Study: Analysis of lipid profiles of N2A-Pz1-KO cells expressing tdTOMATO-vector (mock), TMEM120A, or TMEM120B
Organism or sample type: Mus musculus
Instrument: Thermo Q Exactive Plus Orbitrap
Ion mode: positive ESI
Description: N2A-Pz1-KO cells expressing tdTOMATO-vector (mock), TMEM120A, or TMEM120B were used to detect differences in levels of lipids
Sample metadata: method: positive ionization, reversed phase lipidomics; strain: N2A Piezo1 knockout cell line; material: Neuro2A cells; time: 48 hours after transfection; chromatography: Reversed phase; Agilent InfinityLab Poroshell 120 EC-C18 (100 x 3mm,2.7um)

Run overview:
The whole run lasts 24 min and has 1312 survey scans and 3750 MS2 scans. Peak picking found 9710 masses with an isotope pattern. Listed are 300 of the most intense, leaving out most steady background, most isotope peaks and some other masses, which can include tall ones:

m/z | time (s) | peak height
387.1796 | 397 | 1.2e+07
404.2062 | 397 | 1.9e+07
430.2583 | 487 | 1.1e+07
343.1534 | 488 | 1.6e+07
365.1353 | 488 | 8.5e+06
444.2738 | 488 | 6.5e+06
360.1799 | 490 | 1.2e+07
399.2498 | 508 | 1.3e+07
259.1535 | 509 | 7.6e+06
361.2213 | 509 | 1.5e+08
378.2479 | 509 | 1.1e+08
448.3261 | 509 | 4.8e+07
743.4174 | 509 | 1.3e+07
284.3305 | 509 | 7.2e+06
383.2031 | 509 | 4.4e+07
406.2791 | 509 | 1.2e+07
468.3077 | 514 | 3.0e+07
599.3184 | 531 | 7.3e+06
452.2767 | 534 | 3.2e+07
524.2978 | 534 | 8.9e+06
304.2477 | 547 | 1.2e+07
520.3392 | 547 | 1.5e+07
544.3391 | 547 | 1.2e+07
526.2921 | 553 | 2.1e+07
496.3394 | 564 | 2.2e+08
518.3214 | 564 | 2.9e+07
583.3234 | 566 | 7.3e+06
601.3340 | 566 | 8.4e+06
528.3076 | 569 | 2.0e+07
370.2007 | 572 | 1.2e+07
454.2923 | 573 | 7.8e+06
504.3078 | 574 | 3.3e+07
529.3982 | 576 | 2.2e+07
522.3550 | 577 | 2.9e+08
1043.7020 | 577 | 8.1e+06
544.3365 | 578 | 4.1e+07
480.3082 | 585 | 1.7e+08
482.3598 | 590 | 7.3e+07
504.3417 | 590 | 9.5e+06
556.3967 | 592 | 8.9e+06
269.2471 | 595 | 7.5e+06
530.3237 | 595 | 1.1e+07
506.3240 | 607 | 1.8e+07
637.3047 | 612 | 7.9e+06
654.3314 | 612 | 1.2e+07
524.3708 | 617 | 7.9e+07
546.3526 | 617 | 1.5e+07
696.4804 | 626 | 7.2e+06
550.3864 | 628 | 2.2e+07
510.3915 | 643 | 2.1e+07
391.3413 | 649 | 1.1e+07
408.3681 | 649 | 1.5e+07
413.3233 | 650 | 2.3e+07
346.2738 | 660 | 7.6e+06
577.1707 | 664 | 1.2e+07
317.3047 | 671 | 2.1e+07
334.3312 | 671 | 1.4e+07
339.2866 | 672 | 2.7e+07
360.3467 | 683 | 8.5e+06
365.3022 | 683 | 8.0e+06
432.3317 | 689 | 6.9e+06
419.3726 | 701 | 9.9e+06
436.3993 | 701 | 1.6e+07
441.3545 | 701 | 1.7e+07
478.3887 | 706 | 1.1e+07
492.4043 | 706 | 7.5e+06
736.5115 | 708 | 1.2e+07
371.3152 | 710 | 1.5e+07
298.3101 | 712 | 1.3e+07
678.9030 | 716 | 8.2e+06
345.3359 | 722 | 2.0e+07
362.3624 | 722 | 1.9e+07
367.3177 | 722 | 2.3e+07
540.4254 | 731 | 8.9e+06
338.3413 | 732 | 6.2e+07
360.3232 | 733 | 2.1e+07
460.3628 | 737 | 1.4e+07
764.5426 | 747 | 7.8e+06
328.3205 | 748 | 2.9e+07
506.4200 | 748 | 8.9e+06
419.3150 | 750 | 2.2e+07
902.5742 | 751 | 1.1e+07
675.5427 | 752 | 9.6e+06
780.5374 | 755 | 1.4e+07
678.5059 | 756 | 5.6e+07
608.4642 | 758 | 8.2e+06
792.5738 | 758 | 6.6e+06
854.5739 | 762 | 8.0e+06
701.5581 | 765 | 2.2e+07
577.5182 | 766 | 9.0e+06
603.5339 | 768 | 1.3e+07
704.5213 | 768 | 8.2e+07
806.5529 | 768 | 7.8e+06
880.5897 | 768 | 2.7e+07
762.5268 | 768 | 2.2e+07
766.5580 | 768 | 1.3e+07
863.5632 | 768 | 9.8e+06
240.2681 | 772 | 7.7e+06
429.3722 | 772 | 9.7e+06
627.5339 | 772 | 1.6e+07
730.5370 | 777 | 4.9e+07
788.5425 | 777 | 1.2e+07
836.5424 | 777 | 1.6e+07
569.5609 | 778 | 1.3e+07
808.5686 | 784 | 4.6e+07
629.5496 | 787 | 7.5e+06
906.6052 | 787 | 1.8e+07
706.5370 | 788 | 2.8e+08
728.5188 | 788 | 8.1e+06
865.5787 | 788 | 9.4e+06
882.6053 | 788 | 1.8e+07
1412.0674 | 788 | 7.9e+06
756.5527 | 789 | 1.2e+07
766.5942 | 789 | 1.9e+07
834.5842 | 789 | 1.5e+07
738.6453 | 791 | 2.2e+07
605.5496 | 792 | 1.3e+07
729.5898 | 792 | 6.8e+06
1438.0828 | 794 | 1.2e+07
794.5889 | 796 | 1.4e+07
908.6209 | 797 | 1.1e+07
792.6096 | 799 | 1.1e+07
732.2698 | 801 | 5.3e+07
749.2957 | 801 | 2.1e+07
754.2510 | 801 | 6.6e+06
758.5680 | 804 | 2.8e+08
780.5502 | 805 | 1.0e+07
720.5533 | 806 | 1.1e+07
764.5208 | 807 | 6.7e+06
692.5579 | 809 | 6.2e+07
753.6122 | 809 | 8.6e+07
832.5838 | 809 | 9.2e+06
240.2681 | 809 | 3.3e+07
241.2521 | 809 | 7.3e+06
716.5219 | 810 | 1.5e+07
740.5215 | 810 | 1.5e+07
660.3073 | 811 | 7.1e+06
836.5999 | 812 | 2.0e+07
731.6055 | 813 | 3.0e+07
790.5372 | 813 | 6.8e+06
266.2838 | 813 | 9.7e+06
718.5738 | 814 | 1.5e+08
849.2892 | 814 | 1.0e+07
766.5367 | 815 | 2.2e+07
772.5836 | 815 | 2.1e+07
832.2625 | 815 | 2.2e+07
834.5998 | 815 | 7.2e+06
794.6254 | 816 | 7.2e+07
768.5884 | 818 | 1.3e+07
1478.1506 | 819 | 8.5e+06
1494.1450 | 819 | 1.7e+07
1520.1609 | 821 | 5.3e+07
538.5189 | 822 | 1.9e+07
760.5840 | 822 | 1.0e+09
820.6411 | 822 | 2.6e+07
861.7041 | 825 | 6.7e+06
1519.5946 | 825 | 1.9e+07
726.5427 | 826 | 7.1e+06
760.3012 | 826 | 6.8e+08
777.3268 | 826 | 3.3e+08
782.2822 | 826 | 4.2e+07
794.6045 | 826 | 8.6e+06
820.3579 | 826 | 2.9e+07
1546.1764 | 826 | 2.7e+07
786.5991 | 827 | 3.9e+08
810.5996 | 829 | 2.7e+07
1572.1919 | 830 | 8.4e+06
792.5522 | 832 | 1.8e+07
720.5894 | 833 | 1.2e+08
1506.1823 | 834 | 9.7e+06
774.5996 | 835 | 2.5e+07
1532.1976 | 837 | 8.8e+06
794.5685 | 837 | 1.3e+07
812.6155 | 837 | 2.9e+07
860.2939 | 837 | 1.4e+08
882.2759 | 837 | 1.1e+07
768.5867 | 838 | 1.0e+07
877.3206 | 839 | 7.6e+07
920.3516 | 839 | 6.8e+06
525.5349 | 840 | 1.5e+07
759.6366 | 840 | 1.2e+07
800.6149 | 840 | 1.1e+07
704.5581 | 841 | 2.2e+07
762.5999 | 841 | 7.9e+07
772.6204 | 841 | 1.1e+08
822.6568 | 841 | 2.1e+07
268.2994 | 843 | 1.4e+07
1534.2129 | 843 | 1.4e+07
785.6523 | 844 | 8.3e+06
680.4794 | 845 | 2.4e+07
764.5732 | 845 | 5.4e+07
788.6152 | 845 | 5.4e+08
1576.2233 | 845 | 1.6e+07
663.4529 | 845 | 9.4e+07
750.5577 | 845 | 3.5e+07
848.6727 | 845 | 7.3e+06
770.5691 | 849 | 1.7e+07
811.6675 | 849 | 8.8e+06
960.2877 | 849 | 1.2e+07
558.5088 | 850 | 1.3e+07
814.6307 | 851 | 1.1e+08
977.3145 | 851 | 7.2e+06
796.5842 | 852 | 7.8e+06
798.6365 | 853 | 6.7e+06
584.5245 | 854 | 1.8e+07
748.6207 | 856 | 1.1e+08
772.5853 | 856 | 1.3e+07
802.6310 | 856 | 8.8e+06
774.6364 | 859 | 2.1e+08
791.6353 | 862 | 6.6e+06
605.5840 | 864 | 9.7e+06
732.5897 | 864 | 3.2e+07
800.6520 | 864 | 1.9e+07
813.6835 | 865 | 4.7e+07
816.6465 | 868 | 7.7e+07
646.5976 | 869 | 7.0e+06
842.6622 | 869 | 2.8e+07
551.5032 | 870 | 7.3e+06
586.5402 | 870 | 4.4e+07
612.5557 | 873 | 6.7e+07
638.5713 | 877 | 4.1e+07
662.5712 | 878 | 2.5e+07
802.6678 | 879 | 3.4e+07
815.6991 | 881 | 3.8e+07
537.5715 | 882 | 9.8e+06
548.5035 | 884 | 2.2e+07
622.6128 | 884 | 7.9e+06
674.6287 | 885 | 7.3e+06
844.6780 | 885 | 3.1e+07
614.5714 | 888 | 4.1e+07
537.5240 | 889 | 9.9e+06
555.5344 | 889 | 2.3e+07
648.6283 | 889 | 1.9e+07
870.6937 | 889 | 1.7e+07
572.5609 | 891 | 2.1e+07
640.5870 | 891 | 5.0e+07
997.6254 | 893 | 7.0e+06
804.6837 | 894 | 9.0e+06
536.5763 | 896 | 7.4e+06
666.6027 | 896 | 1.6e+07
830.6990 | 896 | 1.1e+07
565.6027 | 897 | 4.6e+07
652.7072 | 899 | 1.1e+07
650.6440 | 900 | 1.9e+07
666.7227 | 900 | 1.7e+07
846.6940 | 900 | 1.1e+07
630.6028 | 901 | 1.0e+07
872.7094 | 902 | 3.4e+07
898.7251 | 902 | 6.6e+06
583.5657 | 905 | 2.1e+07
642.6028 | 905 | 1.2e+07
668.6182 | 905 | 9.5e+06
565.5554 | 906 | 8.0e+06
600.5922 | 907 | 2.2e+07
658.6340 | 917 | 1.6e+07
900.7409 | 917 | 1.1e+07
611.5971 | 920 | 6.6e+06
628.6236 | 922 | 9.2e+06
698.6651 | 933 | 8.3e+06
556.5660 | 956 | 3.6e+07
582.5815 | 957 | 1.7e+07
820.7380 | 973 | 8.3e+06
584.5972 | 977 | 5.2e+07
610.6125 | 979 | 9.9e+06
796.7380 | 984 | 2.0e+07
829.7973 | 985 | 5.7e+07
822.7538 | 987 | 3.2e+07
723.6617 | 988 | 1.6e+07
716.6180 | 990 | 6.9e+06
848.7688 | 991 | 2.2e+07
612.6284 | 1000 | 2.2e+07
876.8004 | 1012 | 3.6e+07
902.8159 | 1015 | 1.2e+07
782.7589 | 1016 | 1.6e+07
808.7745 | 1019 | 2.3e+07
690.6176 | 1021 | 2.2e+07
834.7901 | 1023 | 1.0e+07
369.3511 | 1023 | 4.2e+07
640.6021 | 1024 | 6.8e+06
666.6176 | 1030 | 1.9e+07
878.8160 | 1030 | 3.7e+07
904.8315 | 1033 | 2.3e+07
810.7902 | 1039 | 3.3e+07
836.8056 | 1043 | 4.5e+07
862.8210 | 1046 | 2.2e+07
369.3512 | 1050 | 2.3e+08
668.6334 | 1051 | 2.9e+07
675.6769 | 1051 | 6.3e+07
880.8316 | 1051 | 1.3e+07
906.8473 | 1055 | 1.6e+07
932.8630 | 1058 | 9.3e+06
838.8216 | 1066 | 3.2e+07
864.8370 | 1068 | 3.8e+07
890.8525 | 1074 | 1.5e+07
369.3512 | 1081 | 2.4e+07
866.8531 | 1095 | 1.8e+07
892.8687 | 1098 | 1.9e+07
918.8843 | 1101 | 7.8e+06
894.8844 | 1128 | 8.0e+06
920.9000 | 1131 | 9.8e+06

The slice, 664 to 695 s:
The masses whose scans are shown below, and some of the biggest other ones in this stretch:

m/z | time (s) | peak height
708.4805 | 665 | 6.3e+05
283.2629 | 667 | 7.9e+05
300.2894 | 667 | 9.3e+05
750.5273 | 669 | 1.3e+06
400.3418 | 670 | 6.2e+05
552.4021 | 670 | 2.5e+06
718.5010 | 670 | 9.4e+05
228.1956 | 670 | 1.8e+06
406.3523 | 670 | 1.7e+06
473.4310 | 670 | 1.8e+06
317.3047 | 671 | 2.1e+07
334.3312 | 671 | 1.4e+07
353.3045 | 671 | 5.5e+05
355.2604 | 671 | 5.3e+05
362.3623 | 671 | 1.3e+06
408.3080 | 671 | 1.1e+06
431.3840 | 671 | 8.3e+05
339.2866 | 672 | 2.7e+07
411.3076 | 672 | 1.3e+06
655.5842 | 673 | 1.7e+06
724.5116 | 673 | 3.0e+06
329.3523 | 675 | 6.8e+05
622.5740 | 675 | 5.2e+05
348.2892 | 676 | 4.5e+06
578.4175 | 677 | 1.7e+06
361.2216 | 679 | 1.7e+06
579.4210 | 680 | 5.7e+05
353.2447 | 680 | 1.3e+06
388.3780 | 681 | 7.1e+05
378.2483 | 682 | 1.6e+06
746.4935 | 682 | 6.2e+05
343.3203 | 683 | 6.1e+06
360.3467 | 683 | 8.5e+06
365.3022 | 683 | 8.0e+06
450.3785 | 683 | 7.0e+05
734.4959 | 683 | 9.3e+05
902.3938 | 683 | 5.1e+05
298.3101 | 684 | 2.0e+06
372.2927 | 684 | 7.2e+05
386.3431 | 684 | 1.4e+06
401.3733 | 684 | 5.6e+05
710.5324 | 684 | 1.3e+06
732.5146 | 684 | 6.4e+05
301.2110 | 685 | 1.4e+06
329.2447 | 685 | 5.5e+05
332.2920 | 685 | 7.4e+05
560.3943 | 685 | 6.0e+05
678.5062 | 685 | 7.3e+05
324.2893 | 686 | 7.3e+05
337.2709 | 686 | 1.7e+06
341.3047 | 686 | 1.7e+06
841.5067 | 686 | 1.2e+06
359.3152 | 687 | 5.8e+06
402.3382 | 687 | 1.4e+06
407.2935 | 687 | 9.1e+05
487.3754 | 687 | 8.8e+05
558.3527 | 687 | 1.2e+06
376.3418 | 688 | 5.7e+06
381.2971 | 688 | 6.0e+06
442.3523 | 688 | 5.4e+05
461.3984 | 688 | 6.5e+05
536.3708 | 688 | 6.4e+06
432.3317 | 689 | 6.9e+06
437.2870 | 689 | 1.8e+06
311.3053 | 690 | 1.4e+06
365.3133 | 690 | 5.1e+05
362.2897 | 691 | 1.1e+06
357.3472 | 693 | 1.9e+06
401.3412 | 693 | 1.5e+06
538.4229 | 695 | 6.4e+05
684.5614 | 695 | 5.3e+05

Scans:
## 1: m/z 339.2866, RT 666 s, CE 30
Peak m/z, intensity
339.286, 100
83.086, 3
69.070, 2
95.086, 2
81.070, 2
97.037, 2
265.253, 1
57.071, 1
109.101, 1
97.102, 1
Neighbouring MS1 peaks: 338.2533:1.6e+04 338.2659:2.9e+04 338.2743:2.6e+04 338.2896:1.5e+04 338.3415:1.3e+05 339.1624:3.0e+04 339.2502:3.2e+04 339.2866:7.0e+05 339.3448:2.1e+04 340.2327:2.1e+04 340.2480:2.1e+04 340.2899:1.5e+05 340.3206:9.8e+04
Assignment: Probably MG O-16:0, C19H40O3, as [M+Na]+. Another ion of the same compound would help confirm this. (p = 0.74).
Peak formulas, by exact mass: m/z 339.286 C19H40NaO3+ precursor; m/z 265.253 C18H33O+; m/z 109.101 C8H13+; m/z 97.102 C7H13+; m/z 95.086 C7H11+; m/z 83.086 C6H11+; m/z 81.070 C6H9+; m/z 69.070 C5H9+; m/z 57.071 C4H9+

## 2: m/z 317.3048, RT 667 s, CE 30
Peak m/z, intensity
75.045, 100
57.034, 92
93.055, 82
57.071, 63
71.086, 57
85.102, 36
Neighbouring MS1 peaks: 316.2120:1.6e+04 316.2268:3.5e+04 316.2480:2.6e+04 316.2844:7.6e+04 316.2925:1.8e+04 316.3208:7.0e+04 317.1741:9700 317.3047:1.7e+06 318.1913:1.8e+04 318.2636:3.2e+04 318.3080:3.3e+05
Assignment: Comes out with scan 1, and the two masses fit one molecule, C19H40O3, as [M+Na]+ there and [M+H]+ here. Probably MG O-16:0, C19H40O3, as [M+H]+. (p = 0.80).
Peak formulas, by exact mass: m/z 93.055 C3H9O3+; m/z 85.102 C6H13+; m/z 75.045 C3H7O2+; m/z 71.086 C5H11+; m/z 57.071 C4H9+; m/z 57.034 C3H5O+

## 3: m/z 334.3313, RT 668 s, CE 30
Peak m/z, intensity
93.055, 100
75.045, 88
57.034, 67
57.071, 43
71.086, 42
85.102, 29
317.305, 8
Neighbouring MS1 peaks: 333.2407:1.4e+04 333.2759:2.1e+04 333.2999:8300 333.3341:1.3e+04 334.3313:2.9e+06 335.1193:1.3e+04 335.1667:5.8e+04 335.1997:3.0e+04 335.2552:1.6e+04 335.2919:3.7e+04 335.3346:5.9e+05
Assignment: Appears at about the same time as scan 1, and together they fit one molecule, C19H40O3, as [M+Na]+ there and [M+NH4]+ here. Tentatively the lipid MG O-16:0 (C19H40O3, [M+NH4]+). (p = 0.60).
Peak formulas, by exact mass: m/z 317.305 C19H41O3+; m/z 93.055 C3H9O3+; m/z 85.102 C6H13+; m/z 75.045 C3H7O2+; m/z 71.086 C5H11+; m/z 57.071 C4H9+; m/z 57.034 C3H5O+

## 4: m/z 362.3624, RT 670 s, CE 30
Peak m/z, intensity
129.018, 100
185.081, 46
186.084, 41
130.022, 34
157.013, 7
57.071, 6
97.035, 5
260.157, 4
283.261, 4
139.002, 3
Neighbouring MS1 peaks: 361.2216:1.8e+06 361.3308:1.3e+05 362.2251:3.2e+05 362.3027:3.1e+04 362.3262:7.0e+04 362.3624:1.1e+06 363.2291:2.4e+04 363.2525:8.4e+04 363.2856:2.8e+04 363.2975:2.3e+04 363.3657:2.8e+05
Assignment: By mass alone: 157.013 C6H5O5+, 129.018 C5H5O4+. No confident formula. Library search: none.

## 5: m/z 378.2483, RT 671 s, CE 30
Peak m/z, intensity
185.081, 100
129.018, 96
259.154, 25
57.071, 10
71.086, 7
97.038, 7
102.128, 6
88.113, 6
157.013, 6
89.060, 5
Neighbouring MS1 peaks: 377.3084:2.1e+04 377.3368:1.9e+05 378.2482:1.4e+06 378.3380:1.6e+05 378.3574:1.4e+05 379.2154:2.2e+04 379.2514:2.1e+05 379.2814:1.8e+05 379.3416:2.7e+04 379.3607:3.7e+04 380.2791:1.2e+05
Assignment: Likely Tributyl citrate, CCCCOC(=O)CC(O)(CC(=O)OCCCC)C(=O)OCCCC or a close isomer (C18H32O7, [M+NH4]+). (p = 0.82). Likely class: Carboxylic acids and derivatives.
Possible structures for C18H32O7 [M+NH4]+ (probability): Tributyl citrate, CCCCOC(=O)CC(O)(CC(=O)OCCCC)C(=O)OCCCC: 39%; tris(2-methylpropyl) 2-hydroxypropane-1,2,3-tricarboxylate, CC(C)COC(=O)CC(O)(CC(=O)OCC(C)C)C(=O)OCC(C)C: 4%; not listed: 57%
Peak formulas, by exact mass: m/z 185.081 C9H13O4+; m/z 157.013 C6H5O5+; m/z 129.018 C5H5O4+; m/z 89.060 C4H9O2+; m/z 71.086 C5H11+; m/z 57.071 C4H9+

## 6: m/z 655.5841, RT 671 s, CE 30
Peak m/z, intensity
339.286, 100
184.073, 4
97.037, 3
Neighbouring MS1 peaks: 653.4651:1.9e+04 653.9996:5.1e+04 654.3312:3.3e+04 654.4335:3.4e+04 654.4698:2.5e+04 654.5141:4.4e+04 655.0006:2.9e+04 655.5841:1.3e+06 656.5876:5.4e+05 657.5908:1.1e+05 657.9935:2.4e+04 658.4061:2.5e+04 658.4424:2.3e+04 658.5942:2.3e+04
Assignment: Appears at about the same time as scan 1, and the two masses fit one molecule, C19H40O3, as [M+Na]+ there and [2M+Na]+ here. That would make the ion C38H80NaO6+.

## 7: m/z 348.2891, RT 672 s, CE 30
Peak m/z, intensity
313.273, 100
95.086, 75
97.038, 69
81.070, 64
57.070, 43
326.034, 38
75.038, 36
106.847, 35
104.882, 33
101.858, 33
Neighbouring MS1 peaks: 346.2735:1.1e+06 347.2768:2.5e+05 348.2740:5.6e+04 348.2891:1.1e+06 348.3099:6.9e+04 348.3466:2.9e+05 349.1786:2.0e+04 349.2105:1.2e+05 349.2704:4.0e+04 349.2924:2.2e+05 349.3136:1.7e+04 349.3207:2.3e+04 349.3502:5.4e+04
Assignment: Ion formula probably C22H38NO2+.

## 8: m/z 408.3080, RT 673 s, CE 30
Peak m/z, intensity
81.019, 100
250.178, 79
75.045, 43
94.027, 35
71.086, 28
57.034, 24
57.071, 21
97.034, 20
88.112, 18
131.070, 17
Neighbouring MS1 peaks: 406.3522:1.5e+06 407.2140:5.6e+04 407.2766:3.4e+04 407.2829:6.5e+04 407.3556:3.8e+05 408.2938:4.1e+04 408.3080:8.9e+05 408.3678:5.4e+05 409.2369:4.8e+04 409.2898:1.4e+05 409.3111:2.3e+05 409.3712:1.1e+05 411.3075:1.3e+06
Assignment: By mass alone: 131.070 C6H11O3+, 88.112 C5H14N+, 75.045 C3H7O2+, 71.086 C5H11+. No confident formula. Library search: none.

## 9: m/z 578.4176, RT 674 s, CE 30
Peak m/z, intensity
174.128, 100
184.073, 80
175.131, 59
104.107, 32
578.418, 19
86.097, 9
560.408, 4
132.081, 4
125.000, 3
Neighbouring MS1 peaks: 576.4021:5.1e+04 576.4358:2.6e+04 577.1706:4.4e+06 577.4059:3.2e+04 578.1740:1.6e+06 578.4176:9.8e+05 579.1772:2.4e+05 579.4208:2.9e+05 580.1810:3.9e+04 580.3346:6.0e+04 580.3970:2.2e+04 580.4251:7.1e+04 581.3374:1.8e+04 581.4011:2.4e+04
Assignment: Probably LPC 22:1, C30H60NO7P, as [M+H]+. (p = 0.87) The spectrum may be mixed.
Peak formulas, by exact mass: m/z 578.418 C30H61NO7P+ precursor; m/z 560.408 C30H59NO6P+; m/z 184.073 C5H15NO4P+; m/z 174.128 C12H16N+; m/z 104.107 C5H14NO+; m/z 86.097 C5H12N+

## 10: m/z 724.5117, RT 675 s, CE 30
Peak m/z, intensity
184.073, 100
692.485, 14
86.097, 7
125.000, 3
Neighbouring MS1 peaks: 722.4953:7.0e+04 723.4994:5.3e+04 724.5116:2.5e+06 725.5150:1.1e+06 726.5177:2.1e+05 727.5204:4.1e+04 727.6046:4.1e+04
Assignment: Ion formula probably C37H75NO10P+. The call may need more than this one scan. (p = 0.79).
Peak formulas, by exact mass: m/z 184.073 C5H15NO4P+

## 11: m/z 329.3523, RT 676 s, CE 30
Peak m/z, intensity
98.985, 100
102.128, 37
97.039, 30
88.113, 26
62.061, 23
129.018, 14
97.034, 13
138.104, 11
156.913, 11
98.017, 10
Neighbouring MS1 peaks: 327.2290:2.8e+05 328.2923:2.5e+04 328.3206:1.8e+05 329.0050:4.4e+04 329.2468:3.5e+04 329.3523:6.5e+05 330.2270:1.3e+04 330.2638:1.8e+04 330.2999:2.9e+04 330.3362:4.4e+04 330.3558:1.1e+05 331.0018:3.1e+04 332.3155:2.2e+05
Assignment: By mass alone: 102.128 C6H16N+, 88.113 C5H14N+. No confident formula. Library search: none.

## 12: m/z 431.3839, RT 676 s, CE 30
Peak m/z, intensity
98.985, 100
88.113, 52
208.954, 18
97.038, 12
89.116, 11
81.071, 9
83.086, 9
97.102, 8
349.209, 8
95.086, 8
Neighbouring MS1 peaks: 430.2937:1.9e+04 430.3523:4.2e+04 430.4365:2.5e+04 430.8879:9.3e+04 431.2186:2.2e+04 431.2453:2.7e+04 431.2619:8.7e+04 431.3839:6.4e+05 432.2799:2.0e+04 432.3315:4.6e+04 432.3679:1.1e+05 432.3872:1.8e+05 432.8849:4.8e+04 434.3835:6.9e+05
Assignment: By mass alone: 97.102 C7H13+, 95.086 C7H11+, 88.113 C5H14N+, 83.086 C6H11+. No confident formula. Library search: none.

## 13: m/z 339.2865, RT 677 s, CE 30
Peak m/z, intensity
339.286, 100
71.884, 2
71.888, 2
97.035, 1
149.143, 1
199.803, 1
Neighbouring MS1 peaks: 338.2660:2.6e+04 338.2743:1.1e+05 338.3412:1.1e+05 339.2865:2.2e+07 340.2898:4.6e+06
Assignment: Ion formula C19H40NaO3+; adduct and structure open. Another ion of the same compound would help confirm this.

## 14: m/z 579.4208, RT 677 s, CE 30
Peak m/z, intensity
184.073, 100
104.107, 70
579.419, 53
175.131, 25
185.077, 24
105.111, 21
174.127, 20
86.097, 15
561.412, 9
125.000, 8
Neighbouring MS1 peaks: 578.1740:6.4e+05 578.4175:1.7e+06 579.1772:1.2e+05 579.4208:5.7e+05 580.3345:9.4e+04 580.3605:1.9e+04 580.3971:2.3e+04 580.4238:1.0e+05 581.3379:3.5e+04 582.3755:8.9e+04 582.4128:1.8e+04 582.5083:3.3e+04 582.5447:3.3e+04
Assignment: Probably LPC 22:1, C30H60NO7P, as [M+H]+. The selected precursor is its M+1 isotope peak. (p = 0.81)

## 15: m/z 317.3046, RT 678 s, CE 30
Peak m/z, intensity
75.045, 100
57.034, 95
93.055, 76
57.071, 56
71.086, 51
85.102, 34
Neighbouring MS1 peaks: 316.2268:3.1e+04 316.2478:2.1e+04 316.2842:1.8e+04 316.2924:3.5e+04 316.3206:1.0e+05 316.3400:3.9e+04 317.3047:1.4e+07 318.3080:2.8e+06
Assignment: Comes out with scan 1, and together they fit one molecule, C19H40O3, as [M+Na]+ there and [M+H]+ here. Probably MG O-16:0, C19H40O3, as [M+H]+. (p = 0.80).
Peak formulas, by exact mass: m/z 93.055 C3H9O3+; m/z 85.102 C6H13+; m/z 75.045 C3H7O2+; m/z 71.086 C5H11+; m/z 57.071 C4H9+; m/z 57.034 C3H5O+

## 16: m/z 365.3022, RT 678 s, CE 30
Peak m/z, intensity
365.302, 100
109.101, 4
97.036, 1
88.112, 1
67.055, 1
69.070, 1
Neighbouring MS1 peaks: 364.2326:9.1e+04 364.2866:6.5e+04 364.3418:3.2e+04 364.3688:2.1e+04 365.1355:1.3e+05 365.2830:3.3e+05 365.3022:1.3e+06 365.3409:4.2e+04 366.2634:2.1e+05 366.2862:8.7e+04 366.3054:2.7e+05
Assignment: Probably MG O-18:1, C21H42O3, as [M+Na]+. Another ion of the same compound would help confirm this. (p = 0.71).
Peak formulas, by exact mass: m/z 365.302 C21H42NaO3+ precursor; m/z 109.101 C8H13+; m/z 69.070 C5H9+; m/z 67.055 C5H7+

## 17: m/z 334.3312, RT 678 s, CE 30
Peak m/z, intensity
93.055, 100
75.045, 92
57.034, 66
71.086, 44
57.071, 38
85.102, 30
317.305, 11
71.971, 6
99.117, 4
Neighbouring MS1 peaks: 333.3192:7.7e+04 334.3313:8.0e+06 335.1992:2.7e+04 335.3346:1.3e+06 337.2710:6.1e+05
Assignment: This mass peaks at the same time as that of scan 1, and the two masses fit one molecule, C19H40O3, as [M+Na]+ there and [M+NH4]+ here. Tentatively the lipid MG O-16:0 (C19H40O3, [M+NH4]+). (p = 0.60).
Peak formulas, by exact mass: m/z 317.305 C19H41O3+; m/z 93.055 C3H9O3+; m/z 85.102 C6H13+; m/z 75.045 C3H7O2+; m/z 71.086 C5H11+; m/z 57.071 C4H9+; m/z 57.034 C3H5O+

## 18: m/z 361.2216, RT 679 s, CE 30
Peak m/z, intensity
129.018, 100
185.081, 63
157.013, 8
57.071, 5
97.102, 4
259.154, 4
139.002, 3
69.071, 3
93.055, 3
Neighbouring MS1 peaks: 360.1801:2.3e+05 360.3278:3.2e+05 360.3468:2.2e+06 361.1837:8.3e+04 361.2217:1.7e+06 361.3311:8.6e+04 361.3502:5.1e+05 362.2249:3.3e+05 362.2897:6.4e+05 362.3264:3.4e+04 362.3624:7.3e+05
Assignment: Tributyl citrate, C18H32O7, [M+H]+, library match (level 2). SMILES CCCCOC(=O)CC(O)(CC(=O)OCCCC)C(=O)OCCCC No standard was run, so an isomer is possible. Class: Organic acids and derivatives > Carboxylic acids and derivatives.
Peak formulas, by exact mass: m/z 185.081 C9H13O4+; m/z 157.013 C6H5O5+; m/z 129.018 C5H5O4+; m/z 57.071 C4H9+

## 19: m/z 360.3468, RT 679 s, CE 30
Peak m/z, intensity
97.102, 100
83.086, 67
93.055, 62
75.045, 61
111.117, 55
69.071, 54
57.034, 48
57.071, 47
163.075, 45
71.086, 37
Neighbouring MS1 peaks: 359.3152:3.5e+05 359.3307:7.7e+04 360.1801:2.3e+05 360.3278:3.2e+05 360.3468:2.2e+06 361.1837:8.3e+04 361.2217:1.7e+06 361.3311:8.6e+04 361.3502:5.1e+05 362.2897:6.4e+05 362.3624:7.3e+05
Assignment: Appears at about the same time as scan 16, and the two masses fit one molecule, C21H42O3, as [M+Na]+ there and [M+NH4]+ here. The ion is then C21H46NO3+.
Peak formulas, by exact mass: m/z 111.117 C8H15+; m/z 97.102 C7H13+; m/z 93.055 C3H9O3+; m/z 83.086 C6H11+; m/z 75.045 C3H7O2+; m/z 71.086 C5H11+; m/z 69.071 C5H9+; m/z 57.071 C4H9+; m/z 57.034 C3H5O+

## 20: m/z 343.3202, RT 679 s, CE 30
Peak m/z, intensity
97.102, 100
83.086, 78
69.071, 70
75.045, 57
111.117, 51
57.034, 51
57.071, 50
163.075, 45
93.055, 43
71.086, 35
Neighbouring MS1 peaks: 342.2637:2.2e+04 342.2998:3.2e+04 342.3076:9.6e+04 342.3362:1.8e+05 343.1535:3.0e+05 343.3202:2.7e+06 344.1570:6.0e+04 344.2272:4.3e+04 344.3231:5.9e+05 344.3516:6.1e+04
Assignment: Comes out with scan 16, and the two masses fit one molecule, C21H42O3, as [M+Na]+ there and [M+H]+ here. Probably MG O-18:1, C21H42O3, as [M+H]+. (p = 0.75).
Peak formulas, by exact mass: m/z 111.117 C8H15+; m/z 97.102 C7H13+; m/z 93.055 C3H9O3+; m/z 83.086 C6H11+; m/z 75.045 C3H7O2+; m/z 71.086 C5H11+; m/z 69.071 C5H9+; m/z 57.071 C4H9+; m/z 57.034 C3H5O+

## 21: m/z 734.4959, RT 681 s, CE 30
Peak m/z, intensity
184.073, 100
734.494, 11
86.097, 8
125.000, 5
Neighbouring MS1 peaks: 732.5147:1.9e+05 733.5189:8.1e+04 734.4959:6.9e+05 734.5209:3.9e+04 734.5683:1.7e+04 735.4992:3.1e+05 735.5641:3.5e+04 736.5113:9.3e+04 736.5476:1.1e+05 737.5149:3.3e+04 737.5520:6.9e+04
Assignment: Probably PS 32:1, C38H72NO10P, as [M+H]+. (p = 0.89).
Peak formulas, by exact mass: m/z 734.494 C38H73NO10P+ precursor; m/z 184.073 C5H15NO4P+; m/z 125.000 C2H6O4P+; m/z 86.097 C5H12N+

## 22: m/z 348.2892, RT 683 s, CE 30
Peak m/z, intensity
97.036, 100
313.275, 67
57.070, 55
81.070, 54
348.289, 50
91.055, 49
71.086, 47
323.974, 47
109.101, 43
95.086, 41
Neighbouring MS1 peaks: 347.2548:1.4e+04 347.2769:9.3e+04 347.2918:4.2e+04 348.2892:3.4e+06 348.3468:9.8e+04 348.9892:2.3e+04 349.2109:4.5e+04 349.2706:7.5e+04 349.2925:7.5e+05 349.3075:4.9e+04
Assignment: Ion formula probably C22H38NO2+.

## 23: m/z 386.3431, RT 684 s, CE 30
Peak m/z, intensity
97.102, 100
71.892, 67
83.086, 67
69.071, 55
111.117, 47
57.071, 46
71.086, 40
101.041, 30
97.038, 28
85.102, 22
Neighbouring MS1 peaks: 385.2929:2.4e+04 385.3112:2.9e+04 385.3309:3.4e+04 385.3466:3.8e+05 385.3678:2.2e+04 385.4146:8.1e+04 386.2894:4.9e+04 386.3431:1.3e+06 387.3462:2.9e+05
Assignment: By mass alone: 111.117 C8H15+, 97.102 C7H13+, 85.102 C6H13+, 83.086 C6H11+, 71.086 C5H11+. No confident formula. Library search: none.

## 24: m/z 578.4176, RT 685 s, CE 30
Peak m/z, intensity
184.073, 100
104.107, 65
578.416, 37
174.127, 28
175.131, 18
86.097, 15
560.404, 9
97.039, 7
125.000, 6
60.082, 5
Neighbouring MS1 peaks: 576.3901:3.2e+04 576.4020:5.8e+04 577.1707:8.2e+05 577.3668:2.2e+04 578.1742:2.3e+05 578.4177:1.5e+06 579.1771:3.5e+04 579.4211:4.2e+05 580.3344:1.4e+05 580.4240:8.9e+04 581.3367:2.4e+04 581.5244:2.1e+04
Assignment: LPC 22:1, C30H60NO7P, [M+H]+; lysophosphatidylcholine by its class-specific fragments. The chain is known only by its carbons and double bonds.
Peak formulas, by exact mass: m/z 578.416 C30H61NO7P+ precursor; m/z 184.073 C5H15NO4P+; m/z 174.127 C12H16N+; m/z 125.000 C2H6O4P+; m/z 104.107 C5H14NO+; m/z 86.097 C5H12N+; m/z 60.082 C3H10N+

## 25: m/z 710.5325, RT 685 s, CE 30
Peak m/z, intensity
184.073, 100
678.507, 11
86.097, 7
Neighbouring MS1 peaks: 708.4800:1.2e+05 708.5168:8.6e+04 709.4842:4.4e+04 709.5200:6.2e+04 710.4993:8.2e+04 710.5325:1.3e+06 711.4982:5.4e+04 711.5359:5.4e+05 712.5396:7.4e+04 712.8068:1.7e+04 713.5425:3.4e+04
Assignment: Ranked ion formulas (unconfirmed): C37H77NO9P+, score 0.82. If right, neutral C37H76NO9P, [M+H]+. If C37H77NO9P+: assigned product ions: 678.507 C36H73NO8P+, 184.073 C5H15NO4P+, 86.097 C5H12N+. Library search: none.

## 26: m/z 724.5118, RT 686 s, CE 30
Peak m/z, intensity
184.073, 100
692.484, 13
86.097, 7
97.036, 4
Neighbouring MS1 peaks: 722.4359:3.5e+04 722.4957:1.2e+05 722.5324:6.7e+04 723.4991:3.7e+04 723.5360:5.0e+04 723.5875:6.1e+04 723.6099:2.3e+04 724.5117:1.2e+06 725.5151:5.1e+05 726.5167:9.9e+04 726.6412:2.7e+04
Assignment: Ion formula probably C37H75NO10P+. The call may need more than this one scan. (p = 0.80).
Peak formulas, by exact mass: m/z 184.073 C5H15NO4P+

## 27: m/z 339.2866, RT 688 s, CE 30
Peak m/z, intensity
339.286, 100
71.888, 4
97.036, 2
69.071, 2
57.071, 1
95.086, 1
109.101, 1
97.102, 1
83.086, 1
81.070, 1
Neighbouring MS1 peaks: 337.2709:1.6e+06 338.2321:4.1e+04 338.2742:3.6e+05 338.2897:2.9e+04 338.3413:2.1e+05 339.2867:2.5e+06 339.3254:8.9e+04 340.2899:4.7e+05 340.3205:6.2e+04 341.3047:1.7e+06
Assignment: Ion formula C19H40NaO3+; adduct and structure open. (p = 0.98). Likely class: Glycerolipids. Another ion of the same compound would help confirm this.
Peak formulas, by exact mass: m/z 339.286 C19H40NaO3+ precursor; m/z 109.101 C8H13+; m/z 97.102 C7H13+; m/z 95.086 C7H11+; m/z 83.086 C6H11+; m/z 81.070 C6H9+; m/z 69.071 C5H9+; m/z 57.071 C4H9+

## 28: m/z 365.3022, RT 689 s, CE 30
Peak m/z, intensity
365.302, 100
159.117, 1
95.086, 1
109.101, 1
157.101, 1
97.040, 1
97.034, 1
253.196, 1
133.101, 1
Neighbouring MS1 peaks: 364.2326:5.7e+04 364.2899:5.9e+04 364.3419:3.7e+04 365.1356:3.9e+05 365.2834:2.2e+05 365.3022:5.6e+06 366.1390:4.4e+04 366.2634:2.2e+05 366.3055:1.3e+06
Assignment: Ion formula C21H42NaO3+; adduct and structure open. Another ion of the same compound would help confirm this.

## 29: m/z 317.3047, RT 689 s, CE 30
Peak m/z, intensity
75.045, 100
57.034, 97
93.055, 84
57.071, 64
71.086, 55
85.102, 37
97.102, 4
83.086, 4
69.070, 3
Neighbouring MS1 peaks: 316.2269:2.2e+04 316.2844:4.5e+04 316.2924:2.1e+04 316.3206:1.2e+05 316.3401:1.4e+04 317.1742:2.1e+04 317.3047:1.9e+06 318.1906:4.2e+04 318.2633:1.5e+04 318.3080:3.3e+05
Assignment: This mass peaks at the same time as that of scan 1, and together they fit one molecule, C19H40O3, as [M+Na]+ there and [M+H]+ here. Probably MG O-16:0, C19H40O3, as [M+H]+. (p = 0.80).
Peak formulas, by exact mass: m/z 97.102 C7H13+; m/z 93.055 C3H9O3+; m/z 85.102 C6H13+; m/z 75.045 C3H7O2+; m/z 71.086 C5H11+; m/z 57.071 C4H9+; m/z 57.034 C3H5O+

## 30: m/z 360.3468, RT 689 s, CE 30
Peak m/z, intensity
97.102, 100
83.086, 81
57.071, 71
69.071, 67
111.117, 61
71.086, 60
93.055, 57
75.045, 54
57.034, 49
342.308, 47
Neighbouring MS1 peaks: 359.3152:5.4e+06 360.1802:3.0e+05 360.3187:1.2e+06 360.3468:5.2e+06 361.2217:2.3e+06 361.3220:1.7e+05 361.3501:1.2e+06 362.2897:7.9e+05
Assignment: Elutes with scan 16, and the two masses fit one molecule, C21H42O3, as [M+Na]+ there and [M+NH4]+ here. So this ion is probably C21H46NO3+.
Peak formulas, by exact mass: m/z 111.117 C8H15+; m/z 97.102 C7H13+; m/z 93.055 C3H9O3+; m/z 83.086 C6H11+; m/z 75.045 C3H7O2+; m/z 71.086 C5H11+; m/z 69.071 C5H9+; m/z 57.071 C4H9+; m/z 57.034 C3H5O+

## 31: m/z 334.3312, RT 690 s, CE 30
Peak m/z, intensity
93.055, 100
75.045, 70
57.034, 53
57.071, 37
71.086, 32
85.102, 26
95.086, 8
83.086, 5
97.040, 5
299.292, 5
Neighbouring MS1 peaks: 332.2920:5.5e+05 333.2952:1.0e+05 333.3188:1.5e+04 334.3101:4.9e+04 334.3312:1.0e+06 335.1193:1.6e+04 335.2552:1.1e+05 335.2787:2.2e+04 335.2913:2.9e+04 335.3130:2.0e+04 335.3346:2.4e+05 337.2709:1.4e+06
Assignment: This mass peaks at the same time as that of scan 1, and together they fit one molecule, C19H40O3, as [M+Na]+ there and [M+NH4]+ here. Tentatively the lipid MG O-16:0 (C19H40O3, [M+NH4]+). (p = 0.60).
Peak formulas, by exact mass: m/z 95.086 C7H11+; m/z 93.055 C3H9O3+; m/z 85.102 C6H13+; m/z 83.086 C6H11+; m/z 75.045 C3H7O2+; m/z 71.086 C5H11+; m/z 57.071 C4H9+; m/z 57.034 C3H5O+

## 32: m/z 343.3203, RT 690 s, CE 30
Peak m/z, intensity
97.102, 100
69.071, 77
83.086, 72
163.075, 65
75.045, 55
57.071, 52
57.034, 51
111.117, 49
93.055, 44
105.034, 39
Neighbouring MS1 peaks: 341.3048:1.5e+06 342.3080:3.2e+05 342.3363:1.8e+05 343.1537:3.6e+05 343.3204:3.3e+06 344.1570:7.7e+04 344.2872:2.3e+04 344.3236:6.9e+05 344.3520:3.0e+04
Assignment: This mass peaks at the same time as that of scan 16, and the two masses fit one molecule, C21H42O3, as [M+Na]+ there and [M+H]+ here. Probably MG O-18:1, C21H42O3, as [M+H]+. (p = 0.75).
Peak formulas, by exact mass: m/z 111.117 C8H15+; m/z 97.102 C7H13+; m/z 93.055 C3H9O3+; m/z 83.086 C6H11+; m/z 75.045 C3H7O2+; m/z 69.071 C5H9+; m/z 57.071 C4H9+; m/z 57.034 C3H5O+

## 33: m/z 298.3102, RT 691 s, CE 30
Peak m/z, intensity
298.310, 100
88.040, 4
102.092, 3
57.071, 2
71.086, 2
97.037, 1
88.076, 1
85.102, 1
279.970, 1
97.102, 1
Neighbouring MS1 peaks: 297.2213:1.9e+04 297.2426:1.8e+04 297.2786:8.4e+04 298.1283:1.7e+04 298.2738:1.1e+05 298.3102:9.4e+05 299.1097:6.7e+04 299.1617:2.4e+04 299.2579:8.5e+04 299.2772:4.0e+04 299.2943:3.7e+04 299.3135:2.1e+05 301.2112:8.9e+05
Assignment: Likely formula C19H39NO ([M+H]+, ion C19H40NO+). (p = 0.95). Likely class: Fatty Acyls.
Possible structures for C19H39NO [M+H]+ (probability): N-methyloctadecanamide, CCCCCCCCCCCCCCCCCC(=O)NC: 44%; not listed: 56%
Peak formulas, by exact mass: m/z 298.310 C19H40NO+ precursor; m/z 102.092 C5H12NO+; m/z 97.102 C7H13+; m/z 88.076 C4H10NO+; m/z 85.102 C6H13+; m/z 71.086 C5H11+; m/z 57.071 C4H9+

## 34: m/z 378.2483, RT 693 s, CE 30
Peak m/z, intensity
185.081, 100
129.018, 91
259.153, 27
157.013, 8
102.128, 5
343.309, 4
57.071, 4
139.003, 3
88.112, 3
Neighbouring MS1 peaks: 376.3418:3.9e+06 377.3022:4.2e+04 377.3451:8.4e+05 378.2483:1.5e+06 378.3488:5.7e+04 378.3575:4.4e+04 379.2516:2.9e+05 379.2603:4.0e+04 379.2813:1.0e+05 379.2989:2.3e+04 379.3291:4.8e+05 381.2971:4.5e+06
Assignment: Tributyl citrate, C18H32O7, [M+NH4]+, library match (level 2). SMILES C(=O)(OCCCC)C(O)(CC(=O)OCCCC)CC(=O)OCCCC A positional isomer or stereoisomer could give the same spectrum. Compound class: Carboxylic acids and derivatives.
Peak formulas, by exact mass: m/z 185.081 C9H13O4+; m/z 157.013 C6H5O5+; m/z 129.018 C5H5O4+; m/z 57.071 C4H9+

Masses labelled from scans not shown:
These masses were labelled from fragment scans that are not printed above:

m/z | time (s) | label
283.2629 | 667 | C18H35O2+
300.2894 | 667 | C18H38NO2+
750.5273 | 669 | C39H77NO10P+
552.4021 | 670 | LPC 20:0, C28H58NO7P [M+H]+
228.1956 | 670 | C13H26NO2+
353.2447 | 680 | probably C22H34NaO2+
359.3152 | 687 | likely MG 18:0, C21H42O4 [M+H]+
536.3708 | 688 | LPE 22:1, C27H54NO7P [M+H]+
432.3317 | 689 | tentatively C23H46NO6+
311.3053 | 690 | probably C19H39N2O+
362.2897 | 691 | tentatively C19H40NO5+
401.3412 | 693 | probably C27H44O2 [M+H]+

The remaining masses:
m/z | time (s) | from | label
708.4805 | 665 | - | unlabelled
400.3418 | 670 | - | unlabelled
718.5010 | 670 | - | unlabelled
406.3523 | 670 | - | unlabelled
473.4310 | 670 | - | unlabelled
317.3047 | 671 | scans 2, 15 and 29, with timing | probably [M+H]+ of the molecule that gives 339.2866 (likely MG O-16:0)
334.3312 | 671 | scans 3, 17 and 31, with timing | probably [M+NH4]+ of the molecule that gives 339.2866 (likely MG O-16:0)
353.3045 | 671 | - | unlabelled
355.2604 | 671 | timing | probably [M+K]+ of the molecule that gives 339.2866 (likely MG O-16:0)
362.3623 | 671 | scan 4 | unlabelled
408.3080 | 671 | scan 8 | unlabelled
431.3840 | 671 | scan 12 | unlabelled
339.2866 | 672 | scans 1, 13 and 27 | likely MG O-16:0, C19H40O3 [M+Na]+
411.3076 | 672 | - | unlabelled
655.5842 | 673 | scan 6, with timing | probably [2M+Na]+ of the molecule that gives 339.2866 (likely MG O-16:0)
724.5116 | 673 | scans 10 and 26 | tentatively C37H75NO10P+
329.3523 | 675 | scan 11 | unlabelled
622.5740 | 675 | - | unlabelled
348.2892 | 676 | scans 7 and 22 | tentatively C22H38NO2+
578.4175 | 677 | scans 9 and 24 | likely LPC 22:1, C30H60NO7P [M+H]+ (the spectrum may be mixed)
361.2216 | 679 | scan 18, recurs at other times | putatively Tributyl citrate, C18H32O7 [M+H]+, usually a lab contaminant (perhaps background, or a peak's tail)
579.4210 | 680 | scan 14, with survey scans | probably an isotope peak of 578.4175
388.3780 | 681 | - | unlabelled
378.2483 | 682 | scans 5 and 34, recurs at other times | likely Tributyl citrate or an isomer, C18H32O7 [M+NH4]+, usually a lab contaminant (perhaps background, or a peak's tail)
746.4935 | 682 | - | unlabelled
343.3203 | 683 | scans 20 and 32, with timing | probably [M+H]+ of the molecule that gives 365.3022 (likely MG O-18:1)
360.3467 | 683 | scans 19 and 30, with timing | probably [M+NH4]+ of the molecule that gives 365.3022 (likely MG O-18:1)
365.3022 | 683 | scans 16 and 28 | likely MG O-18:1, C21H42O3 [M+Na]+
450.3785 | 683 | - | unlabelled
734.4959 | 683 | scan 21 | likely PS 32:1, C38H72NO10P [M+H]+
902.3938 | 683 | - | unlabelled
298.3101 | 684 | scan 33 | probably C19H39NO [M+H]+
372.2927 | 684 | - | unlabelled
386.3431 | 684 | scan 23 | unlabelled
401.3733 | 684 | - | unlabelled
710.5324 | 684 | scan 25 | unlabelled
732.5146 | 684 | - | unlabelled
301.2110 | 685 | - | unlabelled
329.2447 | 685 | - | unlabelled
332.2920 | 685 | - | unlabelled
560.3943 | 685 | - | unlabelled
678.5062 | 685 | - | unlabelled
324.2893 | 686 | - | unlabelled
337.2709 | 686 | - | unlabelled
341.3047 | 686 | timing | probably [M+H-H2O]+ of the molecule that gives 359.3152 (likely MG 18:0)
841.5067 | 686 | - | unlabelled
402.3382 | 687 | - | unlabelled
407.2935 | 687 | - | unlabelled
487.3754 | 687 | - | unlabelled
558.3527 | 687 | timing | probably [M+Na]+ of the molecule that gives 536.3708 (LPE 22:1)
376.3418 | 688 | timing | probably [M+NH4]+ of the molecule that gives 359.3152 (likely MG 18:0)
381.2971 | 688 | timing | probably [M+Na]+ of the molecule that gives 359.3152 (likely MG 18:0)
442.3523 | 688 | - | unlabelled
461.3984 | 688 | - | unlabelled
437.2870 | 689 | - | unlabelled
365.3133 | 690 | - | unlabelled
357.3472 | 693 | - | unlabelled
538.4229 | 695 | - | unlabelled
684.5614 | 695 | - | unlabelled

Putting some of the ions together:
- At 672 s, 5 masses probably come from one molecule, likely MG O-16:0 (C19H40O3): 339.2866 [M+Na]+, 317.3047 [M+H]+, 334.3312 [M+NH4]+, 355.2604 [M+K]+ and 655.5842 [2M+Na]+.
- At 683 s, 3 masses probably come from one molecule, likely MG O-18:1 (C21H42O3): 365.3022 [M+Na]+, 343.3203 [M+H]+ and 360.3467 [M+NH4]+.
- At 687 s, 4 masses probably come from one molecule, likely MG 18:0 (C21H42O4): 359.3152 [M+H]+, 381.2971 [M+Na]+, 376.3418 [M+NH4]+ and 341.3047 [M+H-H2O]+.
- At 688 s, 2 masses probably come from one molecule, LPE 22:1 (C27H54NO7P): 536.3708 [M+H]+ and 558.3527 [M+Na]+.